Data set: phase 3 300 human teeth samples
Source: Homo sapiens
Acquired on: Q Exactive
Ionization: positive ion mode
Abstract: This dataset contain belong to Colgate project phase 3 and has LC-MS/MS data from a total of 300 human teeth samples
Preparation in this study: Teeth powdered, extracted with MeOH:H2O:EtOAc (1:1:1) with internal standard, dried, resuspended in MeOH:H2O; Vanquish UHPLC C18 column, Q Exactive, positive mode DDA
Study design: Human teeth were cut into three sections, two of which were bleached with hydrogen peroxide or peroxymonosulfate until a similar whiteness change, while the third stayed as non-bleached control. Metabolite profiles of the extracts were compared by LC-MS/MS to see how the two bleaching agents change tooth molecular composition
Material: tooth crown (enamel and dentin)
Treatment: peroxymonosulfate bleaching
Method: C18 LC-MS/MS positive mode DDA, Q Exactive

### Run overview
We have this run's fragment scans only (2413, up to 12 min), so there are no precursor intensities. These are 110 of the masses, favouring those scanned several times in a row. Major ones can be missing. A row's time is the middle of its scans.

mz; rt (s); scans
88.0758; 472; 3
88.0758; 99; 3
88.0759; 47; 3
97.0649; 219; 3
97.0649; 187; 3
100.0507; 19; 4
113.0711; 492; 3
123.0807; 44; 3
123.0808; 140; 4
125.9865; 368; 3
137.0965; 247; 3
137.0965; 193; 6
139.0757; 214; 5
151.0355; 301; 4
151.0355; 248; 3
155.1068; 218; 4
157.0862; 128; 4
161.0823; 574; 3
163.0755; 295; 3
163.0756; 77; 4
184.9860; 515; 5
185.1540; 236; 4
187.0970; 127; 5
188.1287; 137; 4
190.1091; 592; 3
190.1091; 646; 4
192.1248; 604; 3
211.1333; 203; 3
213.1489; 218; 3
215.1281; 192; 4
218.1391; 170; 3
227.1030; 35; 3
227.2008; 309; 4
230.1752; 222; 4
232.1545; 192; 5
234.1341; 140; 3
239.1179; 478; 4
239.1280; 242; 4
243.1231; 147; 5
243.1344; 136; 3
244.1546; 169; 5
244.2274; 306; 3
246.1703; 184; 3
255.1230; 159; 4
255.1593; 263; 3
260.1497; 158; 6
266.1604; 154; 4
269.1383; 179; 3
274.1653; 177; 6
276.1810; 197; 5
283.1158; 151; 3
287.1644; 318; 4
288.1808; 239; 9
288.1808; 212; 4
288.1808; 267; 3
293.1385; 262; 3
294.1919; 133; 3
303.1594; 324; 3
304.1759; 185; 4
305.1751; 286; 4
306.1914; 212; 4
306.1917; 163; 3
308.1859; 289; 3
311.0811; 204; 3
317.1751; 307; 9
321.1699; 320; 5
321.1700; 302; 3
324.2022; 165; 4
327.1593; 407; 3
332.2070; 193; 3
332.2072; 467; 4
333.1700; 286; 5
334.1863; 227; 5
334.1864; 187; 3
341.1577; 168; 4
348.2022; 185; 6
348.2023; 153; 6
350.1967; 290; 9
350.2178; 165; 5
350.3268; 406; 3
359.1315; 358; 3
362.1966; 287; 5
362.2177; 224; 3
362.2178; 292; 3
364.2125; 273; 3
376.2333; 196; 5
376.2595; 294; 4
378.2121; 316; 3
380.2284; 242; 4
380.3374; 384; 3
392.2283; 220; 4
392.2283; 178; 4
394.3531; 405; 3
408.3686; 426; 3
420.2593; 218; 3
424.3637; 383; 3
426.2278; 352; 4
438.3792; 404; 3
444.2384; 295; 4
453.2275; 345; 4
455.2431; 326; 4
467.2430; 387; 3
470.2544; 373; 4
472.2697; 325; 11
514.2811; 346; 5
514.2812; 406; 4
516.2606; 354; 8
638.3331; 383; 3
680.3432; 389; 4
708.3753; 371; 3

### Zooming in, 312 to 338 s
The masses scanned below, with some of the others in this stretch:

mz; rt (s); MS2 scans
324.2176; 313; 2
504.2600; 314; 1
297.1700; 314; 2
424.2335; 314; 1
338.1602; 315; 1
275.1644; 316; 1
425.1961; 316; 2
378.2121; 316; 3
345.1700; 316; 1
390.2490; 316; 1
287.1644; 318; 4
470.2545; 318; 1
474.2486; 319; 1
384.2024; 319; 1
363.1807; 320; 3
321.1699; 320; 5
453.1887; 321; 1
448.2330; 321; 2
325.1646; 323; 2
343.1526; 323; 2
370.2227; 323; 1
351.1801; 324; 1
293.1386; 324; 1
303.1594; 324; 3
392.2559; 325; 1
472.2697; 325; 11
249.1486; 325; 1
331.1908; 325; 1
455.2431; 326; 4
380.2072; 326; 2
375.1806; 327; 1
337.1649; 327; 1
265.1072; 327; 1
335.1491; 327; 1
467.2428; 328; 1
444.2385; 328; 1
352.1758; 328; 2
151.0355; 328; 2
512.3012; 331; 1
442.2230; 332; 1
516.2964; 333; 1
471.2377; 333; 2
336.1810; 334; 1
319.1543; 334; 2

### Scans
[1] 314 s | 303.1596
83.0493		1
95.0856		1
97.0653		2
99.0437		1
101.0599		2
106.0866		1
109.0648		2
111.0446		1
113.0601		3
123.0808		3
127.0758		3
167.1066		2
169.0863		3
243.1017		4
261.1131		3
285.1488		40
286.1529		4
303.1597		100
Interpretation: C18H23O4+; most likely C18H22O4 as [M+H]+. No structure assigned.
Peak formulas, by exact mass:
97.0653 C6H9O+
101.0599 C5H9O2+
109.0648 C7H9O+
113.0601 C6H9O2+
127.0758 C7H11O2+
169.0863 C9H13O3+
243.1017 C15H15O3+ loss of C3H8O
261.1131 C15H17O4+ loss of C3H6
285.1488 C18H21O3+ loss of H2O
303.1597 C18H23O4+ precursor

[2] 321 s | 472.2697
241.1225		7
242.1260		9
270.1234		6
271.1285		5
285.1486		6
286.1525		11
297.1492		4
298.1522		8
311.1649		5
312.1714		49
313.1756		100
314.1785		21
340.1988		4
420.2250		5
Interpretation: Ion formula probably C27H38NO6+. A better scan would help confirm this. Some main peaks are unassigned, so the spectrum may be mixed.

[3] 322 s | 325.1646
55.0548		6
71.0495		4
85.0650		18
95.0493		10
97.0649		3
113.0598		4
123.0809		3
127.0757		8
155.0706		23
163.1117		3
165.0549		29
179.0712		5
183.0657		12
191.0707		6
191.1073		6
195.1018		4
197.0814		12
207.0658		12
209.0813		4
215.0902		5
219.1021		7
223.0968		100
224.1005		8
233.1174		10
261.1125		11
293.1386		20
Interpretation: Neutral losses: CH4O to 293.1386. Candidate ion formulas, none certain: C17H25O6+, score 0.80. Top candidate: [M+H]+ of C17H24O6. If C17H25O6+: fragment formulas: 293.1386 C16H21O5+, 261.1125 C15H17O4+, 233.1174 C14H17O3+, 223.0968 C12H15O4+, 219.1021 C13H15O3+, 209.0813 C11H13O4+, 207.0658 C11H11O4+, 197.0814 C10H13O4+, 191.1073 C12H15O2+, 191.0707 C11H11O3+, 183.0657 C9H11O4+, 179.0712 C10H11O3+, 165.0549 C9H9O3+, 155.0706 C8H11O3+, 127.0757 C7H11O2+, 113.0598 C6H9O2+, 95.0493 C6H7O+, 85.0650 C5H9O+, 71.0495 C4H7O+, 55.0548 C4H7+.

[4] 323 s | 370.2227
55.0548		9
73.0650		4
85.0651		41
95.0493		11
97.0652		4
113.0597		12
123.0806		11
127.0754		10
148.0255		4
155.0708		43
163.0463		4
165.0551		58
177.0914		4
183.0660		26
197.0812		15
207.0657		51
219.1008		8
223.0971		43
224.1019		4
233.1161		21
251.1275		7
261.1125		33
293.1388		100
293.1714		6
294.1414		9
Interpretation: Ion formula probably C19H32NO6+.
Peak formulas, by exact mass:
55.0548 C4H7+
85.0651 C5H9O+
95.0493 C6H7O+
97.0652 C6H9O+
113.0597 C6H9O2+
127.0754 C7H11O2+
155.0708 C8H11O3+
165.0551 C9H9O3+
183.0660 C9H11O4+
197.0812 C10H13O4+
223.0971 C12H15O4+
251.1275 C14H19O4+
293.1388 C16H21O5+

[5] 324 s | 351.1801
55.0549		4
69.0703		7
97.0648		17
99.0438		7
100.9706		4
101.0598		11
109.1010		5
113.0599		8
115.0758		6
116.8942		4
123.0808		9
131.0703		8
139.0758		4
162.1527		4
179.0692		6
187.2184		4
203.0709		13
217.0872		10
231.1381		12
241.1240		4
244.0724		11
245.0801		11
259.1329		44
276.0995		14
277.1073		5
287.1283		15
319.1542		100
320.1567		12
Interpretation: Neutral losses: CH4O to 319.1542. Candidate ion formulas, none certain: C19H27O6+, score 0.52. Top candidate: [M+H]+ of C19H26O6. If C19H27O6+: assigned ions: 319.1542 C18H23O5+, 287.1283 C17H19O4+, 277.1073 C15H17O5+, 259.1329 C16H19O3+, 231.1381 C15H19O2+, 217.0872 C13H13O3+, 203.0709 C12H11O3+, 139.0758 C8H11O2+, 131.0703 C6H11O3+, 115.0758 C6H11O2+, 113.0599 C6H9O2+, 109.1010 C8H13+, 101.0598 C5H9O2+, 99.0438 C5H7O2+, 97.0648 C6H9O+, 69.0703 C5H9+, 55.0549 C4H7+.

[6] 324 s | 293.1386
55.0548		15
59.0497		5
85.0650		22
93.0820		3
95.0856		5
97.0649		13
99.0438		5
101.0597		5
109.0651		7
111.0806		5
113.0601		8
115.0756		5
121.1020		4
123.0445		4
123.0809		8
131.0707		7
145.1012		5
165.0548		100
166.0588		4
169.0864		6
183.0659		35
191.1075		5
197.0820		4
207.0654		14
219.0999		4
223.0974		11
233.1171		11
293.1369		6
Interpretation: The ion is C16H21O5+.
Peak formulas, by exact mass:
55.0548 C4H7+
59.0497 C3H7O+
85.0650 C5H9O+
95.0856 C7H11+
97.0649 C6H9O+
99.0438 C5H7O2+
101.0597 C5H9O2+
109.0651 C7H9O+
111.0806 C7H11O+
113.0601 C6H9O2+
115.0756 C6H11O2+
121.1020 C9H13+
123.0445 C7H7O2+
131.0707 C6H11O3+
145.1012 C11H13+
165.0548 C9H9O3+
169.0864 C9H13O3+
183.0659 C9H11O4+
191.1075 C12H15O2+
197.0820 C10H13O4+ loss of C6H8O
207.0654 C11H11O4+ loss of C5H10O
223.0974 C12H15O4+ loss of C4H6O
233.1171 C14H17O3+ loss of C2H4O2
293.1369 C16H21O5+ precursor

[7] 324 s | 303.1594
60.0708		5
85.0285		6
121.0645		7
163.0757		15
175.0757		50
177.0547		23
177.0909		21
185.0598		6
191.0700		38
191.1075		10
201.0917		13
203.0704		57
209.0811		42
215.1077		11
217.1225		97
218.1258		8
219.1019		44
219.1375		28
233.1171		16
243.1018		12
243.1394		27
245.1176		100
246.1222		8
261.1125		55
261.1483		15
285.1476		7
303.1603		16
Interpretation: The ion is C18H23O4+.
Peak formulas, by exact mass:
85.0285 C4H5O2+
121.0645 C8H9O+
163.0757 C10H11O2+
175.0757 C11H11O2+
177.0547 C10H9O3+
177.0909 C11H13O2+
185.0598 C12H9O2+
191.0700 C11H11O3+
191.1075 C12H15O2+
201.0917 C13H13O2+
203.0704 C12H11O3+
209.0811 C11H13O4+ loss of C7H10
215.1077 C14H15O2+ loss of C4H8O2
217.1225 C14H17O2+ loss of C4H6O2
219.1019 C13H15O3+ loss of C5H8O
219.1375 C14H19O2+ loss of C4H4O2
233.1171 C14H17O3+ loss of C4H6O
243.1018 C15H15O3+ loss of C3H8O
243.1394 C16H19O2+ loss of C2H4O2
245.1176 C15H17O3+ loss of C3H6O
261.1125 C15H17O4+ loss of C3H6
261.1483 C16H21O3+ loss of C2H2O
303.1603 C18H23O4+ precursor

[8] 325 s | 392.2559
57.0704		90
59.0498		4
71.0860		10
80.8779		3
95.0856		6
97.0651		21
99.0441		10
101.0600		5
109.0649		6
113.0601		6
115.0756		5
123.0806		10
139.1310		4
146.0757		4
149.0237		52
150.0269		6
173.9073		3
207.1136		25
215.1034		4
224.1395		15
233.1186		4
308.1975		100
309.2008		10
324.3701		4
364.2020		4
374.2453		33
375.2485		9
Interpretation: C21H34N3O4+; most likely C21H33N3O4 as [M+H]+. No structure assigned.
Peak formulas, by exact mass:
57.0704 C4H9+
71.0860 C5H11+
95.0856 C7H11+
97.0651 C6H9O+
99.0441 C5H7O2+
101.0600 C5H9O2+
109.0649 C7H9O+
113.0601 C6H9O2+
115.0756 C6H11O2+
149.0237 C8H5O3+
207.1136 C11H15N2O2+
224.1395 C11H18N3O2+
233.1186 C14H17O3+
308.1975 C16H26N3O3+ loss of C5H8O
374.2453 C21H32N3O3+ loss of H2O
Candidates for C21H33N3O4 [M+H]+, with the chance of each:
CC(C)(C)C(=O)Nc1cc(NC(=O)C(C)(C)C)c(O)c(NC(=O)C(C)(C)C)c1 (in silico), p=0.15
not listed, p=0.85

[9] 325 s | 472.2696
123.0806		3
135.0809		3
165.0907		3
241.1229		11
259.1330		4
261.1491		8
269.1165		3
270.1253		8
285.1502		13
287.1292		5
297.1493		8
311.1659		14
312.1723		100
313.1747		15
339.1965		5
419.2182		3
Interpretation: C27H38NO6+; most likely C27H34O6 as [M+NH4]+. No structure assigned.
Peak formulas, by exact mass:
241.1229 C16H17O2+
261.1491 C16H21O3+
287.1292 C17H19O4+
297.1493 C19H21O3+
311.1659 C20H23O3+
312.1723 C20H24O3+•
339.1965 C22H27O3+

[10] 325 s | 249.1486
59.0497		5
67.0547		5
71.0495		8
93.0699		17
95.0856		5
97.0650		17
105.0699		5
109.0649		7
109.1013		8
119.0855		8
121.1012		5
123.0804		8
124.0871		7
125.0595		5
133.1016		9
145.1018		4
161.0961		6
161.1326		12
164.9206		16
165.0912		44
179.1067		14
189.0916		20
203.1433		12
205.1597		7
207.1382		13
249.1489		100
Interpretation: The ion is C15H21O3+.
Peak formulas, by exact mass:
59.0497 C3H7O+
67.0547 C5H7+
71.0495 C4H7O+
93.0699 C7H9+
95.0856 C7H11+
97.0650 C6H9O+
105.0699 C8H9+
109.0649 C7H9O+
109.1013 C8H13+
119.0855 C9H11+
121.1012 C9H13+
125.0595 C7H9O2+
133.1016 C10H13+
145.1018 C11H13+
161.0961 C11H13O+ loss of C4H8O2
161.1326 C12H17+ loss of C3H4O3
165.0912 C10H13O2+ loss of C5H8O
179.1067 C11H15O2+ loss of C4H6O
189.0916 C12H13O2+ loss of C3H8O
203.1433 C14H19O+ loss of CH2O2
205.1597 C14H21O+ loss of CO2
207.1382 C13H19O2+ loss of C2H2O
249.1489 C15H21O3+ precursor

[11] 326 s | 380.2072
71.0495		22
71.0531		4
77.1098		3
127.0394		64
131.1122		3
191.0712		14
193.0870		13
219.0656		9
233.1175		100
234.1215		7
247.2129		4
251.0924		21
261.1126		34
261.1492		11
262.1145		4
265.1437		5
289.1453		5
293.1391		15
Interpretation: C20H30NO6+; most likely C20H26O6 as [M+NH4]+. No structure assigned.
Peak formulas, by exact mass:
71.0495 C4H7O+
127.0394 C6H7O3+
191.0712 C11H11O3+
193.0870 C11H13O3+
219.0656 C12H11O4+
233.1175 C14H17O3+
251.0924 C13H15O5+
261.1126 C15H17O4+
261.1492 C16H21O3+
265.1437 C15H21O4+
293.1391 C16H21O5+ loss of C4H9NO

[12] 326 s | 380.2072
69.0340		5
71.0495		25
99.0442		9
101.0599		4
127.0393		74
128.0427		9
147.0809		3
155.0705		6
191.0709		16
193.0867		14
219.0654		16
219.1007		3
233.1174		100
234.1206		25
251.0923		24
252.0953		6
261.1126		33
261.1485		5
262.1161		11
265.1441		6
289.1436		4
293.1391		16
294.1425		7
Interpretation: C20H30NO6+; most likely C20H26O6 as [M+NH4]+. No structure assigned.
Peak formulas, by exact mass:
69.0340 C4H5O+
71.0495 C4H7O+
99.0442 C5H7O2+
127.0393 C6H7O3+
155.0705 C8H11O3+
191.0709 C11H11O3+
193.0867 C11H13O3+
219.0654 C12H11O4+
233.1174 C14H17O3+
251.0923 C13H15O5+
261.1126 C15H17O4+
261.1485 C16H21O3+
265.1441 C15H21O4+
293.1391 C16H21O5+ loss of C4H9NO

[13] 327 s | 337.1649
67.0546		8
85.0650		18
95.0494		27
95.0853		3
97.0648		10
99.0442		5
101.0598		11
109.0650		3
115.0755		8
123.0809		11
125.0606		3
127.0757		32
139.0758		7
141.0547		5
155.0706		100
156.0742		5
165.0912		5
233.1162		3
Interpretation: C18H25O6+; most likely C18H24O6 as [M+H]+. No structure assigned.
Peak formulas, by exact mass:
67.0546 C5H7+
85.0650 C5H9O+
95.0494 C6H7O+
97.0648 C6H9O+
99.0442 C5H7O2+
101.0598 C5H9O2+
115.0755 C6H11O2+
127.0757 C7H11O2+
139.0758 C8H11O2+
141.0547 C7H9O3+
155.0706 C8H11O3+
165.0912 C10H13O2+

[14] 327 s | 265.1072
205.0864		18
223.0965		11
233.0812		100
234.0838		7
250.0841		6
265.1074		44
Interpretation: The ion is C14H17O5+.
Peak formulas, by exact mass:
205.0864 C12H13O3+ loss of C2H4O2
223.0965 C12H15O4+ loss of C2H2O
233.0812 C13H13O4+ loss of CH4O
265.1074 C14H17O5+ precursor

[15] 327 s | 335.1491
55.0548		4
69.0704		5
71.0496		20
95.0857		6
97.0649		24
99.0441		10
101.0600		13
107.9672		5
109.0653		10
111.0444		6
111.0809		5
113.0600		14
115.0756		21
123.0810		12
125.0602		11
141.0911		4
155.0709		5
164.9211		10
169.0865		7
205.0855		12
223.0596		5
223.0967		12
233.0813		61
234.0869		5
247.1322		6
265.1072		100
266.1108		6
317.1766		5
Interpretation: Ion formula probably C18H23O6+.
Peak formulas, by exact mass:
55.0548 C4H7+
69.0704 C5H9+
71.0496 C4H7O+
95.0857 C7H11+
97.0649 C6H9O+
99.0441 C5H7O2+
101.0600 C5H9O2+
109.0653 C7H9O+
111.0444 C6H7O2+
111.0809 C7H11O+
113.0600 C6H9O2+
115.0756 C6H11O2+
125.0602 C7H9O2+
141.0911 C8H13O2+
155.0709 C8H11O3+
169.0865 C9H13O3+
205.0855 C12H13O3+
223.0596 C11H11O5+
223.0967 C12H15O4+
233.0813 C13H13O4+
265.1072 C14H17O5+ loss of C4H6O

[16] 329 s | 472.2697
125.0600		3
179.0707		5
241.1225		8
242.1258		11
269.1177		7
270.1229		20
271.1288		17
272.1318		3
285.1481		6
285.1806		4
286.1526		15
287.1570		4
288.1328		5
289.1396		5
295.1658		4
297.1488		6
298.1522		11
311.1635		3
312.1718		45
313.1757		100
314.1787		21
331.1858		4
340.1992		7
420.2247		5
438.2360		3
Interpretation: Ion formula probably C27H38NO6+. A better scan would help confirm this. Some main peaks are unassigned, so the spectrum may be mixed.

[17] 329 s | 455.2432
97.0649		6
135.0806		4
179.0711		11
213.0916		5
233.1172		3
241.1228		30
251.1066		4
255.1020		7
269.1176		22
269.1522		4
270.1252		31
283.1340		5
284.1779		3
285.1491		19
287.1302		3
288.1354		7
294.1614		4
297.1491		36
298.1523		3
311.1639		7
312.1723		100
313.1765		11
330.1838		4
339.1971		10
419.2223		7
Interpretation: Comes out with scan 9, and the two masses fit one molecule, C27H34O6, as [M+NH4]+ there and [M+H]+ here. The ion is then C27H35O6+.
Peak formulas, by exact mass:
97.0649 C6H9O+
135.0806 C9H11O+
179.0711 C10H11O3+
213.0916 C14H13O2+
241.1228 C16H17O2+
255.1020 C16H15O3+
269.1176 C17H17O3+
270.1252 C17H18O3+•
283.1340 C18H19O3+
285.1491 C18H21O3+
297.1491 C19H21O3+
311.1639 C20H23O3+
312.1723 C20H24O3+•
339.1971 C22H27O3+
419.2223 C27H31O4+ loss of 2 H2O

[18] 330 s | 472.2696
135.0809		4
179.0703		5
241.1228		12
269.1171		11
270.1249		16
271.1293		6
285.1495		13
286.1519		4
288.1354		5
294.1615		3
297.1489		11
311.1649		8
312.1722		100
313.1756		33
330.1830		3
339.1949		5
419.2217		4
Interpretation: C27H38NO6+; most likely C27H34O6 as [M+NH4]+. No structure assigned.
Peak formulas, by exact mass:
179.0703 C10H11O3+
241.1228 C16H17O2+
269.1171 C17H17O3+
270.1249 C17H18O3+•
285.1495 C18H21O3+
297.1489 C19H21O3+
311.1649 C20H23O3+
312.1722 C20H24O3+•

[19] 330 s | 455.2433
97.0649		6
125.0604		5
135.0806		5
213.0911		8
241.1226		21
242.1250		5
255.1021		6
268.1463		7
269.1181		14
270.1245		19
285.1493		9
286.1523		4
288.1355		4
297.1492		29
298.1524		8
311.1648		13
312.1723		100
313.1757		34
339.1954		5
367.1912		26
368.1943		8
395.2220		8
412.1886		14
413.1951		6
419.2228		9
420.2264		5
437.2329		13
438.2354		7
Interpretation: Comes out with scan 9, and the two masses fit one molecule, C27H34O6, as [M+NH4]+ there and [M+H]+ here. So this ion is probably C27H35O6+.
Peak formulas, by exact mass:
97.0649 C6H9O+
125.0604 C7H9O2+
135.0806 C9H11O+
213.0911 C14H13O2+
241.1226 C16H17O2+
255.1021 C16H15O3+
269.1181 C17H17O3+
285.1493 C18H21O3+
297.1492 C19H21O3+
311.1648 C20H23O3+
312.1723 C20H24O3+•
339.1954 C22H27O3+
367.1912 C23H27O4+ loss of C4H8O2
395.2220 C25H31O4+ loss of C2H4O2
412.1886 C24H28O6+•
419.2228 C27H31O4+ loss of 2 H2O
437.2329 C27H33O5+ loss of H2O

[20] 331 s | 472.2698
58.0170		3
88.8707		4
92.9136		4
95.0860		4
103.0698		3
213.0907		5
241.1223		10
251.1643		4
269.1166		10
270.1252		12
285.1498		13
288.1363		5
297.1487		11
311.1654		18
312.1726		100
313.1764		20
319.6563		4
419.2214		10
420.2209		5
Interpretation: C27H38NO6+; most likely C27H34O6 as [M+NH4]+. No structure assigned.
Peak formulas, by exact mass:
213.0907 C14H13O2+
241.1223 C16H17O2+
251.1643 C15H23O3+
270.1252 C17H18O3+•
285.1498 C18H21O3+
297.1487 C19H21O3+
311.1654 C20H23O3+
312.1726 C20H24O3+•
419.2214 C27H31O4+ loss of 2 H2O + NH3

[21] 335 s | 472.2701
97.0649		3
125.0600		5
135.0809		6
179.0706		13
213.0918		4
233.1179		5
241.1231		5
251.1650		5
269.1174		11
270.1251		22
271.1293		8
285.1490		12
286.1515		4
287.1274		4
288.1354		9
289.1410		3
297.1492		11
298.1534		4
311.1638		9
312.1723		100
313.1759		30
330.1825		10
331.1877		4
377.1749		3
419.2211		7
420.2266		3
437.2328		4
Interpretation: C27H38NO6+; most likely C27H34O6 as [M+NH4]+. No structure assigned.
Peak formulas, by exact mass:
125.0600 C7H9O2+
135.0809 C9H11O+
179.0706 C10H11O3+
233.1179 C14H17O3+
241.1231 C16H17O2+
251.1650 C15H23O3+
269.1174 C17H17O3+
270.1251 C17H18O3+•
285.1490 C18H21O3+
287.1274 C17H19O4+
297.1492 C19H21O3+
311.1638 C20H23O3+
312.1723 C20H24O3+•
419.2211 C27H31O4+ loss of 2 H2O + NH3

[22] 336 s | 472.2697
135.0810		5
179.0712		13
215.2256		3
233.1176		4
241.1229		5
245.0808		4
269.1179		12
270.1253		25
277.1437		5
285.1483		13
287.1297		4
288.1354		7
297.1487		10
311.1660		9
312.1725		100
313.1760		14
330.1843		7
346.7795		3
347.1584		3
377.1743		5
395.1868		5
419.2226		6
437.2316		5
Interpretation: C27H38NO6+; most likely C27H34O6 as [M+NH4]+. No structure assigned.
Peak formulas, by exact mass:
135.0810 C9H11O+
179.0712 C10H11O3+
241.1229 C16H17O2+
269.1179 C17H17O3+
270.1253 C17H18O3+•
277.1437 C16H21O4+
285.1483 C18H21O3+
297.1487 C19H21O3+
312.1725 C20H24O3+•
377.1743 C24H25O4+
395.1868 C24H27O5+
419.2226 C27H31O4+ loss of 2 H2O + NH3

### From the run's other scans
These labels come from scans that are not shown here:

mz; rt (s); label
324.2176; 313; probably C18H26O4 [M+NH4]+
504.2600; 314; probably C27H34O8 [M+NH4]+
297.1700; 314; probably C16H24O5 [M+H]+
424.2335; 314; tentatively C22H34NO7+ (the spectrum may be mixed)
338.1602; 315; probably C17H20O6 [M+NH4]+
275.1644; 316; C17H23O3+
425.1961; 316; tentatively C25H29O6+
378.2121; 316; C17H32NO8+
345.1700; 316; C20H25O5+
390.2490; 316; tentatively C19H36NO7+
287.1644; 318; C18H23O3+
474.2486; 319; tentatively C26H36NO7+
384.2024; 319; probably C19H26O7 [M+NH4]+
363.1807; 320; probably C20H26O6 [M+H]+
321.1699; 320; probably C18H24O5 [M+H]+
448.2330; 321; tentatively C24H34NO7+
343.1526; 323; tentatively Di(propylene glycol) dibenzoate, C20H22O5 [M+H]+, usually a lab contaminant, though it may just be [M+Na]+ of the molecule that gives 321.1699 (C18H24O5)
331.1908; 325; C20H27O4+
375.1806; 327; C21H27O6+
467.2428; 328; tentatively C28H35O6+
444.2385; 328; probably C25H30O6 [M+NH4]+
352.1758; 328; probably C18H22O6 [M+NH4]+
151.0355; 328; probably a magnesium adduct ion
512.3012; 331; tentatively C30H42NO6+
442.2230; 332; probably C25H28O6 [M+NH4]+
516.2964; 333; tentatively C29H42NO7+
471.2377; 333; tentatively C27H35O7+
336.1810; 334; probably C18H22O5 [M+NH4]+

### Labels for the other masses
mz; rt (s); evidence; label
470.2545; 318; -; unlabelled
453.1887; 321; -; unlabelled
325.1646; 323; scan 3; unlabelled
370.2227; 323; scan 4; tentatively C19H32NO6+
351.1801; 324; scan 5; unlabelled
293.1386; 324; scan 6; C16H21O5+
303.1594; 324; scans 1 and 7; probably C18H22O4 [M+H]+
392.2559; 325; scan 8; probably C21H33N3O4 [M+H]+
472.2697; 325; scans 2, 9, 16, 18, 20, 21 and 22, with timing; probably [M+NH4]+ of the molecule that gives 455.2431 (C27H34O6)
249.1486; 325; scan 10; C15H21O3+
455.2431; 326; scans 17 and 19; probably C27H34O6 [M+H]+
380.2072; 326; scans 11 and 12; probably C20H26O6 [M+NH4]+
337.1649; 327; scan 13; probably C18H24O6 [M+H]+
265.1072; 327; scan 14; C14H17O5+
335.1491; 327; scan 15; tentatively C18H23O6+
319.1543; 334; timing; probably [M+H]+ of the molecule that gives 336.1810 (C18H22O5)

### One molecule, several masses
- At 326 s, 2 masses probably come from one molecule, C27H34O6: 455.2431 [M+H]+ and 472.2697 [M+NH4]+.
- At 334 s, 2 masses probably come from one molecule, C18H22O5: 336.1810 [M+NH4]+ and 319.1543 [M+H]+.